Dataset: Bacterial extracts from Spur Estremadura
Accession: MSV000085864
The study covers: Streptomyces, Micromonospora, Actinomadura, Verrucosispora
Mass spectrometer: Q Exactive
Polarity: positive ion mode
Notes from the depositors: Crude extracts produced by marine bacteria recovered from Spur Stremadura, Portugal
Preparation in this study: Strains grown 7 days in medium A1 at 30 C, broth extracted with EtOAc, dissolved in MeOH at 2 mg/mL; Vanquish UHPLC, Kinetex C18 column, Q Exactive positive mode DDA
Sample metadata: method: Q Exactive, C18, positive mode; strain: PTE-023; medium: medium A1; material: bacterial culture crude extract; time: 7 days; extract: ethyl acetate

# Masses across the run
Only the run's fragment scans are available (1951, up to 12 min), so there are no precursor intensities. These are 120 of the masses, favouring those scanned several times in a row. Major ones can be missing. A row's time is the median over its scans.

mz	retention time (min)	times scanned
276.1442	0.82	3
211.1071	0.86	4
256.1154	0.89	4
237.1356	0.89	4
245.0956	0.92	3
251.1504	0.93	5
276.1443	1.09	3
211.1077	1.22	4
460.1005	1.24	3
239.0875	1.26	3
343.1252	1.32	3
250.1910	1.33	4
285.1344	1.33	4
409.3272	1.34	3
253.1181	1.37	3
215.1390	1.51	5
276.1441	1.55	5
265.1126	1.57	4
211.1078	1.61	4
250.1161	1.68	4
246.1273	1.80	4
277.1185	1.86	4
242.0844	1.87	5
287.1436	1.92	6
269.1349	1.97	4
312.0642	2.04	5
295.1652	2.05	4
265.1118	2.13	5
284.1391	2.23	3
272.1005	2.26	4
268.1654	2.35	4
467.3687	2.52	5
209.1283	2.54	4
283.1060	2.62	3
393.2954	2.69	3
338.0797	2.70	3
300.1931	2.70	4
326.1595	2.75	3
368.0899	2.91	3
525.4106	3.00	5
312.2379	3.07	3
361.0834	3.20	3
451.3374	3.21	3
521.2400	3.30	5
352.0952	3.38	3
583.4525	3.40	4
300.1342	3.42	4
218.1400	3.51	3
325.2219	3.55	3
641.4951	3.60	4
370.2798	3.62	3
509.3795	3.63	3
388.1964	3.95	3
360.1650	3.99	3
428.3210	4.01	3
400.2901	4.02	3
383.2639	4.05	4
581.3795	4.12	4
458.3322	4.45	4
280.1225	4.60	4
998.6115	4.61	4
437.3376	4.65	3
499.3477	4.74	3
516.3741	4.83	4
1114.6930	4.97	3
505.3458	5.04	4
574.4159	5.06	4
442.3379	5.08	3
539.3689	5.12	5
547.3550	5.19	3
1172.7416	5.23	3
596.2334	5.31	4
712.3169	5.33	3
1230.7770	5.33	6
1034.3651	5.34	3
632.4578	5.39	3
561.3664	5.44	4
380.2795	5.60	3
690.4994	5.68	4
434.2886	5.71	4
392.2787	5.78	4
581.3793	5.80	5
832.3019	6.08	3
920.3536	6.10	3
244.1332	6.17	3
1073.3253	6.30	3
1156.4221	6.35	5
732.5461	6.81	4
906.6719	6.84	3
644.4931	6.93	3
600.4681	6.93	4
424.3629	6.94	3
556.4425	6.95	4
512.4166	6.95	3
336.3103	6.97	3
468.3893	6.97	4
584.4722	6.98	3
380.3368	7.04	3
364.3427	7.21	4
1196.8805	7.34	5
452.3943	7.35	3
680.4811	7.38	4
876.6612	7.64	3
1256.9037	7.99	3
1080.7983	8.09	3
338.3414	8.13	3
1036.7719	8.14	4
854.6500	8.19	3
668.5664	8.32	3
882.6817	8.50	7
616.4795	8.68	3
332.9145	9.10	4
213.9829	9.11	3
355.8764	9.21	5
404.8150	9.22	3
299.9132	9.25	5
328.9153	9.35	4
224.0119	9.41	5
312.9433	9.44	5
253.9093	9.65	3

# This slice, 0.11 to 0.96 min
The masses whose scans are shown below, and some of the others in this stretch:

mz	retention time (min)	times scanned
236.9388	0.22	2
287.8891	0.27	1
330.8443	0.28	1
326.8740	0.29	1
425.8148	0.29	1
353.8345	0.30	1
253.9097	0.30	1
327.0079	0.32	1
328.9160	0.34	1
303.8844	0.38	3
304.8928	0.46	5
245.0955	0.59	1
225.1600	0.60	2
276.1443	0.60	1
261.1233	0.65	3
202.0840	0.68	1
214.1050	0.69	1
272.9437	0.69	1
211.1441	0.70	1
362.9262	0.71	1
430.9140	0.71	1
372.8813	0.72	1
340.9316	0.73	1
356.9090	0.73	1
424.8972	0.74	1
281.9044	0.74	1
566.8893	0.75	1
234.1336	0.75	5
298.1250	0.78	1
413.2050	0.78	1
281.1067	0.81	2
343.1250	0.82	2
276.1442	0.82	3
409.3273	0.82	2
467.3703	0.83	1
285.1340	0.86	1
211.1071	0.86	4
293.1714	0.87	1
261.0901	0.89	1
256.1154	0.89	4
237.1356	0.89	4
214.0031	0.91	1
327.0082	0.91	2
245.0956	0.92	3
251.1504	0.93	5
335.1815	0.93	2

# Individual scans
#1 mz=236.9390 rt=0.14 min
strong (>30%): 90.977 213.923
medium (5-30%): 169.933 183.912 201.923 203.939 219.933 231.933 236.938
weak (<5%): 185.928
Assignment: Likely inorganic or metal-containing ion. (p = 0.80)

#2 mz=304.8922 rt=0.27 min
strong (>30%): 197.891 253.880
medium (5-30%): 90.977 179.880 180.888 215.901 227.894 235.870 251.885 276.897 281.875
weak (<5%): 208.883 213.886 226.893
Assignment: Likely inorganic or metal-containing ion. (p = 0.80)

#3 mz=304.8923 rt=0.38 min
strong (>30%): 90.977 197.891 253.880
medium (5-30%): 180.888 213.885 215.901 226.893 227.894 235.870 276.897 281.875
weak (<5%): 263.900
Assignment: Likely inorganic or metal-containing ion. (p = 0.80)

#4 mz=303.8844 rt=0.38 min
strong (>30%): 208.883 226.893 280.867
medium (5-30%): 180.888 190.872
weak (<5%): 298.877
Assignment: Likely inorganic or metal-containing ion. (p = 0.80)

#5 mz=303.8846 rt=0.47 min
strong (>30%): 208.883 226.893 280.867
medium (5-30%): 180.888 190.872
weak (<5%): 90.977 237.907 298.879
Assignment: Likely inorganic or metal-containing ion. (p = 0.80)

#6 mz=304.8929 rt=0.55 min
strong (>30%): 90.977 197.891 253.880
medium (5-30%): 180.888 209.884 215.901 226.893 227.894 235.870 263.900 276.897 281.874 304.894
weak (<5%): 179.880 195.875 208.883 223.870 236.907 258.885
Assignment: Likely inorganic or metal-containing ion. (p = 0.80)

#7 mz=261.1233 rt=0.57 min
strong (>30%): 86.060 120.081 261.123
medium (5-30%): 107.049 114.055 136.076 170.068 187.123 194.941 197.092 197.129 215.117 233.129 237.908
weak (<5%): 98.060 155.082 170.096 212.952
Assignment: Ion formula C14H17N2O3+; adduct and structure open. (p = 1.00). Likely class: Carboxylic acids and derivatives.
Assigned peaks:
- 86.060 C4H8NO+
- 98.060 C5H8NO+
- 107.049 C7H7O+
- 114.055 C5H8NO2+
- 120.081 C8H10N+
- 136.076 C8H10NO+
- 155.082 C7H11N2O2+
- 170.096 C12H12N+ loss of C2H5NO3
- 187.123 C12H15N2+ loss of C2H2O3
- 197.092 C9H13N2O3+ loss of C5H4
- 215.117 C13H15N2O+ loss of CH2O2
- 233.129 C13H17N2O2+ loss of CO
- 261.123 precursor

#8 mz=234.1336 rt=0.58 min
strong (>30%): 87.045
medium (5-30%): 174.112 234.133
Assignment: Tentatively 2-[2-acetyloxyethyl(2-hydroxyethyl)amino]ethyl acetate, CC(=O)OCCN(CCO)CCOC(C)=O (C10H19NO5, [M+H]+). (p = 0.64).
Candidates for C10H19NO5 [M+H]+, with the chance of each:
- 2-[2-acetyloxyethyl(2-hydroxyethyl)amino]ethyl acetate, CC(=O)OCCN(CCO)CCOC(C)=O, p=0.64
- none of these, p=0.36
Assigned peaks:
- 87.045 C4H7O2+
- 174.112 C8H16NO3+ loss of C2H4O2
- 234.133 precursor

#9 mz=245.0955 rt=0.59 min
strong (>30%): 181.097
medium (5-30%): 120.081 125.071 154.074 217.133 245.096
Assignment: C10H17N2O3S+; most likely C10H16N2O3S as [M+H]+. No structure assigned. (p = 0.99). Likely class: Carboxylic acids and derivatives.
Candidates for C10H16N2O3S [M+H]+, with the chance of each:
- Cyclo(L-Pro-OMet), C[S+]([O-])CCC1NC(=O)C2CCCN2C1=O, p=0.24
- none of these, p=0.76
Assigned peaks:
- 120.081 C8H10N+
- 125.071 C6H9N2O+
- 181.097 C9H13N2O2+ loss of CH4OS
- 245.096 precursor

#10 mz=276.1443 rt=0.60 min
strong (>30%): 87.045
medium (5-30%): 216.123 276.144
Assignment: [M+H]+ of C12H21NO6, probably 2-[bis(2-acetyloxyethyl)amino]ethyl acetate, CC(=O)OCCN(CCOC(C)=O)CCOC(C)=O. (p = 0.76). Likely class: Carboxylic acids and derivatives.
Candidates for C12H21NO6 [M+H]+, with the chance of each:
- 2-[bis(2-acetyloxyethyl)amino]ethyl acetate, CC(=O)OCCN(CCOC(C)=O)CCOC(C)=O, p=0.76
- none of these, p=0.24
Assigned peaks:
- 87.045 C4H7O2+
- 216.123 C10H18NO4+ loss of C2H4O2
- 276.144 precursor

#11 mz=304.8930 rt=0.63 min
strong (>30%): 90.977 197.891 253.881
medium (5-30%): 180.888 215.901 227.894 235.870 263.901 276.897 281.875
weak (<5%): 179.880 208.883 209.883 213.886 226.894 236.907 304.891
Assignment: Likely inorganic or metal-containing ion. (p = 0.80)

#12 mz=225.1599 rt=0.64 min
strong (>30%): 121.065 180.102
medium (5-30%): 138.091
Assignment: Ion formula C12H21N2O2+; adduct and structure open. (p = 1.00). Likely class: Phenols.
Candidates for C12H17NO2 [M+NH4]+, with the chance of each:
- C4 0 N-Acyl Tyramine, CCCC(=O)NCCc1ccc(O)cc1, p=0.13
- none of these, p=0.87
Assigned peaks:
- 121.065 C8H9O+
- 138.091 C8H12NO+ loss of C4H9NO
- 180.102 C10H14NO2+ loss of C2H7N

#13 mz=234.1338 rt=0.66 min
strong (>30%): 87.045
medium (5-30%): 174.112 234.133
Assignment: Tentatively 2-[2-acetyloxyethyl(2-hydroxyethyl)amino]ethyl acetate, CC(=O)OCCN(CCO)CCOC(C)=O (C10H19NO5, [M+H]+). (p = 0.64).
Candidates for C10H19NO5 [M+H]+, with the chance of each:
- 2-[2-acetyloxyethyl(2-hydroxyethyl)amino]ethyl acetate, CC(=O)OCCN(CCO)CCOC(C)=O, p=0.64
- none of these, p=0.36
Assigned peaks:
- 87.045 C4H7O2+
- 174.112 C8H16NO3+ loss of C2H4O2
- 234.133 precursor

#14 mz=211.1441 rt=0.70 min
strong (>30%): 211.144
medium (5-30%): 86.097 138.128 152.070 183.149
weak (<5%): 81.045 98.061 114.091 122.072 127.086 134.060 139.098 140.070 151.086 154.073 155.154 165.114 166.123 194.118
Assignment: Ion formula C11H19N2O2+; adduct and structure open. (p = 1.00).
Assigned peaks:
- 81.045 C4H5N2+
- 86.097 C5H12N+
- 98.061 C5H8NO+
- 114.091 C6H12NO+ loss of C5H7NO
- 127.086 C6H11N2O+ loss of C5H8O
- 134.060 C8H8NO+
- 138.128 C9H16N+ loss of C2H3NO2
- 140.070 C7H10NO2+ loss of C4H9N
- 151.086 C8H11N2O+ loss of C3H8O
- 152.070 C8H10NO2+ loss of C3H9N
- 155.154 C9H19N2+ loss of C2O2
- 166.123 C10H16NO+ loss of CH3NO
- 183.149 C10H19N2O+ loss of CO
- 194.118 C11H16NO2+ loss of NH3
- 211.144 precursor

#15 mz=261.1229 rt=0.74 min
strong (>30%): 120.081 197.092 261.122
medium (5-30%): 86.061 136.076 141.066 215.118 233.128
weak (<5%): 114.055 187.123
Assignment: Tentatively cyclo(Phe-4-Hyp), O=C1C(Cc2ccccc2)N=C(O)C2CC(O)CN12 or a related isomer (C14H16N2O3, [M+H]+). (p = 0.58). Likely class: Carboxylic acids and derivatives.
Candidates for C14H16N2O3 [M+H]+, with the chance of each:
- cyclo(Phe-4-Hyp), O=C1C(Cc2ccccc2)N=C(O)C2CC(O)CN12, p=0.36
- cyclo(-L-Phe-D-6-Hyp), O=C1C(Cc2ccccc2)N=C(O)C2(O)CCCN12, p=0.21
- none of these, p=0.43
Assigned peaks:
- 86.061 C4H8NO+
- 114.055 C5H8NO2+
- 120.081 C8H10N+
- 136.076 C8H10NO+
- 141.066 C6H9N2O2+
- 187.123 C12H15N2+ loss of C2H2O3
- 197.092 C9H13N2O3+ loss of C5H4
- 215.118 C13H15N2O+ loss of CH2O2
- 233.128 C13H17N2O2+ loss of CO
- 261.122 precursor

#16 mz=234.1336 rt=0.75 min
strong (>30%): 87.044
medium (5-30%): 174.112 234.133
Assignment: Tentatively 2-[2-acetyloxyethyl(2-hydroxyethyl)amino]ethyl acetate, CC(=O)OCCN(CCO)CCOC(C)=O (C10H19NO5, [M+H]+). (p = 0.64). Likely class: Carboxylic acids and derivatives.
Candidates for C10H19NO5 [M+H]+, with the chance of each:
- 2-[2-acetyloxyethyl(2-hydroxyethyl)amino]ethyl acetate, CC(=O)OCCN(CCO)CCOC(C)=O, p=0.64
- none of these, p=0.36
Assigned peaks:
- 87.044 C4H7O2+
- 174.112 C8H16NO3+ loss of C2H4O2
- 234.133 precursor

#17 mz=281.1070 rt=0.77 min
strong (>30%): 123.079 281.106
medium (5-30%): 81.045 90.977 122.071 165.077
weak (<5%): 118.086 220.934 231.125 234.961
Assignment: Tentatively Cc1ncc(Cn2c(C)c(CCO)sc2=O)c(N)n1 (C12H16N4O2S, [M+H]+). (p = 0.63).
Candidates for C12H16N4O2S [M+H]+, with the chance of each:
- Cc1ncc(Cn2c(C)c(CCO)sc2=O)c(N)n1, p=0.63
- none of these, p=0.37
Assigned peaks:
- 81.045 C4H5N2+
- 118.086 C5H12NO2+
- 122.071 C6H8N3+
- 123.079 C6H9N3+•
- 165.077 C7H9N4O+
- 231.125 C12H15N4O+ loss of H2OS
- 281.106 precursor

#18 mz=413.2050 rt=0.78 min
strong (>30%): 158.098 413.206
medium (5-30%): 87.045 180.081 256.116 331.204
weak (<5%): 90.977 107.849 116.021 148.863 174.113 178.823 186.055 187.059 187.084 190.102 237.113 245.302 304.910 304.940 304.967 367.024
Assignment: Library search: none. No formula scored well. Fragments with one fitting formula: 174.113 C8H16NO3+, 87.045 C4H7O2+.

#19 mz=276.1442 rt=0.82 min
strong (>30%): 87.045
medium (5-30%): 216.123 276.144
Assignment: [M+H]+ of C12H21NO6, probably 2-[bis(2-acetyloxyethyl)amino]ethyl acetate, CC(=O)OCCN(CCOC(C)=O)CCOC(C)=O. (p = 0.76). Likely class: Carboxylic acids and derivatives.
Candidates for C12H21NO6 [M+H]+, with the chance of each:
- 2-[bis(2-acetyloxyethyl)amino]ethyl acetate, CC(=O)OCCN(CCOC(C)=O)CCOC(C)=O, p=0.76
- none of these, p=0.24
Assigned peaks:
- 87.045 C4H7O2+
- 216.123 C10H18NO4+ loss of C2H4O2
- 276.144 precursor

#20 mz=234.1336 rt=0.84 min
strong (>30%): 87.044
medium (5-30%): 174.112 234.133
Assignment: Tentatively 2-[2-acetyloxyethyl(2-hydroxyethyl)amino]ethyl acetate, CC(=O)OCCN(CCO)CCOC(C)=O (C10H19NO5, [M+H]+). (p = 0.64).
Candidates for C10H19NO5 [M+H]+, with the chance of each:
- 2-[2-acetyloxyethyl(2-hydroxyethyl)amino]ethyl acetate, CC(=O)OCCN(CCO)CCOC(C)=O, p=0.64
- none of these, p=0.36
Assigned peaks:
- 87.044 C4H7O2+
- 174.112 C8H16NO3+ loss of C2H4O2
- 234.133 precursor

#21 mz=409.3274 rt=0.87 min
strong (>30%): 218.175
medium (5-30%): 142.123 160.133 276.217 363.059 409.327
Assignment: C20H45N2O6+; most likely C20H44N2O6 as [M+H]+. No structure assigned. (p = 0.83).
Candidates for C20H44N2O6 [M+H]+, with the chance of each:
- CC(O)COC(C)CN(CCN(CC(C)O)CC(C)OCC(C)O)CC(C)O (in silico), p=0.10
- none of these, p=0.90
Assigned peaks:
- 142.123 C8H16NO+
- 160.133 C8H18NO2+
- 218.175 C11H24NO3+
- 276.217 C14H30NO4+
- 409.327 precursor

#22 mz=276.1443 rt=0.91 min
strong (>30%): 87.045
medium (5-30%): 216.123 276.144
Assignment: [M+H]+ of C12H21NO6, probably 2-[bis(2-acetyloxyethyl)amino]ethyl acetate, CC(=O)OCCN(CCOC(C)=O)CCOC(C)=O. (p = 0.76). Likely class: Carboxylic acids and derivatives.
Candidates for C12H21NO6 [M+H]+, with the chance of each:
- 2-[bis(2-acetyloxyethyl)amino]ethyl acetate, CC(=O)OCCN(CCOC(C)=O)CCOC(C)=O, p=0.76
- none of these, p=0.24
Assigned peaks:
- 87.045 C4H7O2+
- 216.123 C10H18NO4+ loss of C2H4O2
- 276.144 precursor

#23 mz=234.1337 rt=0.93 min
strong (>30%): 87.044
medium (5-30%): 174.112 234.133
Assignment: Tentatively 2-[2-acetyloxyethyl(2-hydroxyethyl)amino]ethyl acetate, CC(=O)OCCN(CCO)CCOC(C)=O (C10H19NO5, [M+H]+). (p = 0.64). Likely class: Carboxylic acids and derivatives.
Candidates for C10H19NO5 [M+H]+, with the chance of each:
- 2-[2-acetyloxyethyl(2-hydroxyethyl)amino]ethyl acetate, CC(=O)OCCN(CCO)CCOC(C)=O, p=0.64
- none of these, p=0.36
Assigned peaks:
- 87.044 C4H7O2+
- 174.112 C8H16NO3+ loss of C2H4O2
- 234.133 precursor

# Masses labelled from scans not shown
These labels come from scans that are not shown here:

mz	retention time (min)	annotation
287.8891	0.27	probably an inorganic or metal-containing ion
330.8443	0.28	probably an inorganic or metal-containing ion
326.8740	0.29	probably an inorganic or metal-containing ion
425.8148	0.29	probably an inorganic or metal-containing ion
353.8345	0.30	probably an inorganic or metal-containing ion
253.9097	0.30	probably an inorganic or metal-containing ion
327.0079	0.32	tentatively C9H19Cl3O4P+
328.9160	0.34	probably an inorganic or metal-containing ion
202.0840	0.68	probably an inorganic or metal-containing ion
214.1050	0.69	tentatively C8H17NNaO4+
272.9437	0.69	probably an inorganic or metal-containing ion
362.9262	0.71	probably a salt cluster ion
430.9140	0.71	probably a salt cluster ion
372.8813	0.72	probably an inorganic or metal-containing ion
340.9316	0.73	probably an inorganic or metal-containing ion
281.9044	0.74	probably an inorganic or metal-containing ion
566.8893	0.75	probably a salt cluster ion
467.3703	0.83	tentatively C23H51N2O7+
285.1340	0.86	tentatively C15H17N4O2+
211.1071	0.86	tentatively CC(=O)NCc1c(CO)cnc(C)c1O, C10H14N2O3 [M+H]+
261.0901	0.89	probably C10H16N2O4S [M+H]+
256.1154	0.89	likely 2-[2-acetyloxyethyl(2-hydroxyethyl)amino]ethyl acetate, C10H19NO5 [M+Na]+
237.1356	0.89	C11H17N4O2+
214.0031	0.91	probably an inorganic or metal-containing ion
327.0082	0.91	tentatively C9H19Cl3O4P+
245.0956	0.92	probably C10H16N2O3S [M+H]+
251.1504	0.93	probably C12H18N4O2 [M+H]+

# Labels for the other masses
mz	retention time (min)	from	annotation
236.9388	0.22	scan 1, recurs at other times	probably an inorganic or metal-containing ion (perhaps background, or a peak's tail)
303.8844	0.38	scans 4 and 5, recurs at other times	probably an inorganic or metal-containing ion (perhaps background, or a peak's tail)
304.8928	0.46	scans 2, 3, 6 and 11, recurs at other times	probably an inorganic or metal-containing ion (perhaps background, or a peak's tail)
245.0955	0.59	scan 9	probably C10H16N2O3S [M+H]+
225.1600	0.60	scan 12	C12H21N2O2+
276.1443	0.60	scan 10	likely 2-[bis(2-acetyloxyethyl)amino]ethyl acetate, C12H21NO6 [M+H]+, usually a lab contaminant
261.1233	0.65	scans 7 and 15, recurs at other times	tentatively cyclo(Phe-4-Hyp) or an isomer, C14H16N2O3 [M+H]+ (perhaps background, or a peak's tail)
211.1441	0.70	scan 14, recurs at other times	C11H19N2O2+ (perhaps background, or a peak's tail)
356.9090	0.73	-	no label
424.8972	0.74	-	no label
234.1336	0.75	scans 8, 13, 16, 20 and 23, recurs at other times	tentatively 2-[2-acetyloxyethyl(2-hydroxyethyl)amino]ethyl acetate, C10H19NO5 [M+H]+ (perhaps background, or a peak's tail)
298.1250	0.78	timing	probably [M+Na]+ of the molecule that gives 276.1442 (likely 2-[bis(2-acetyloxyethyl)amino]ethyl acetate), usually a lab contaminant
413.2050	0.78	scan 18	no label
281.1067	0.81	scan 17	tentatively Cc1ncc(Cn2c(C)c(CCO)sc2=O)c(N)n1, C12H16N4O2S [M+H]+
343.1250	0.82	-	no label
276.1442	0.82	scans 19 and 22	likely 2-[bis(2-acetyloxyethyl)amino]ethyl acetate, C12H21NO6 [M+H]+, usually a lab contaminant
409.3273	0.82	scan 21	probably C20H44N2O6 [M+H]+
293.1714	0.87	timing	probably [M+NH4]+ of the molecule that gives 276.1442 (likely 2-[bis(2-acetyloxyethyl)amino]ethyl acetate), usually a lab contaminant
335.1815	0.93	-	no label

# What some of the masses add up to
- At 0.82 min, 3 masses probably come from one molecule, likely 2-[bis(2-acetyloxyethyl)amino]ethyl acetate (C12H21NO6), usually a lab contaminant: 276.1442 [M+H]+, 298.1250 [M+Na]+ and 293.1714 [M+NH4]+.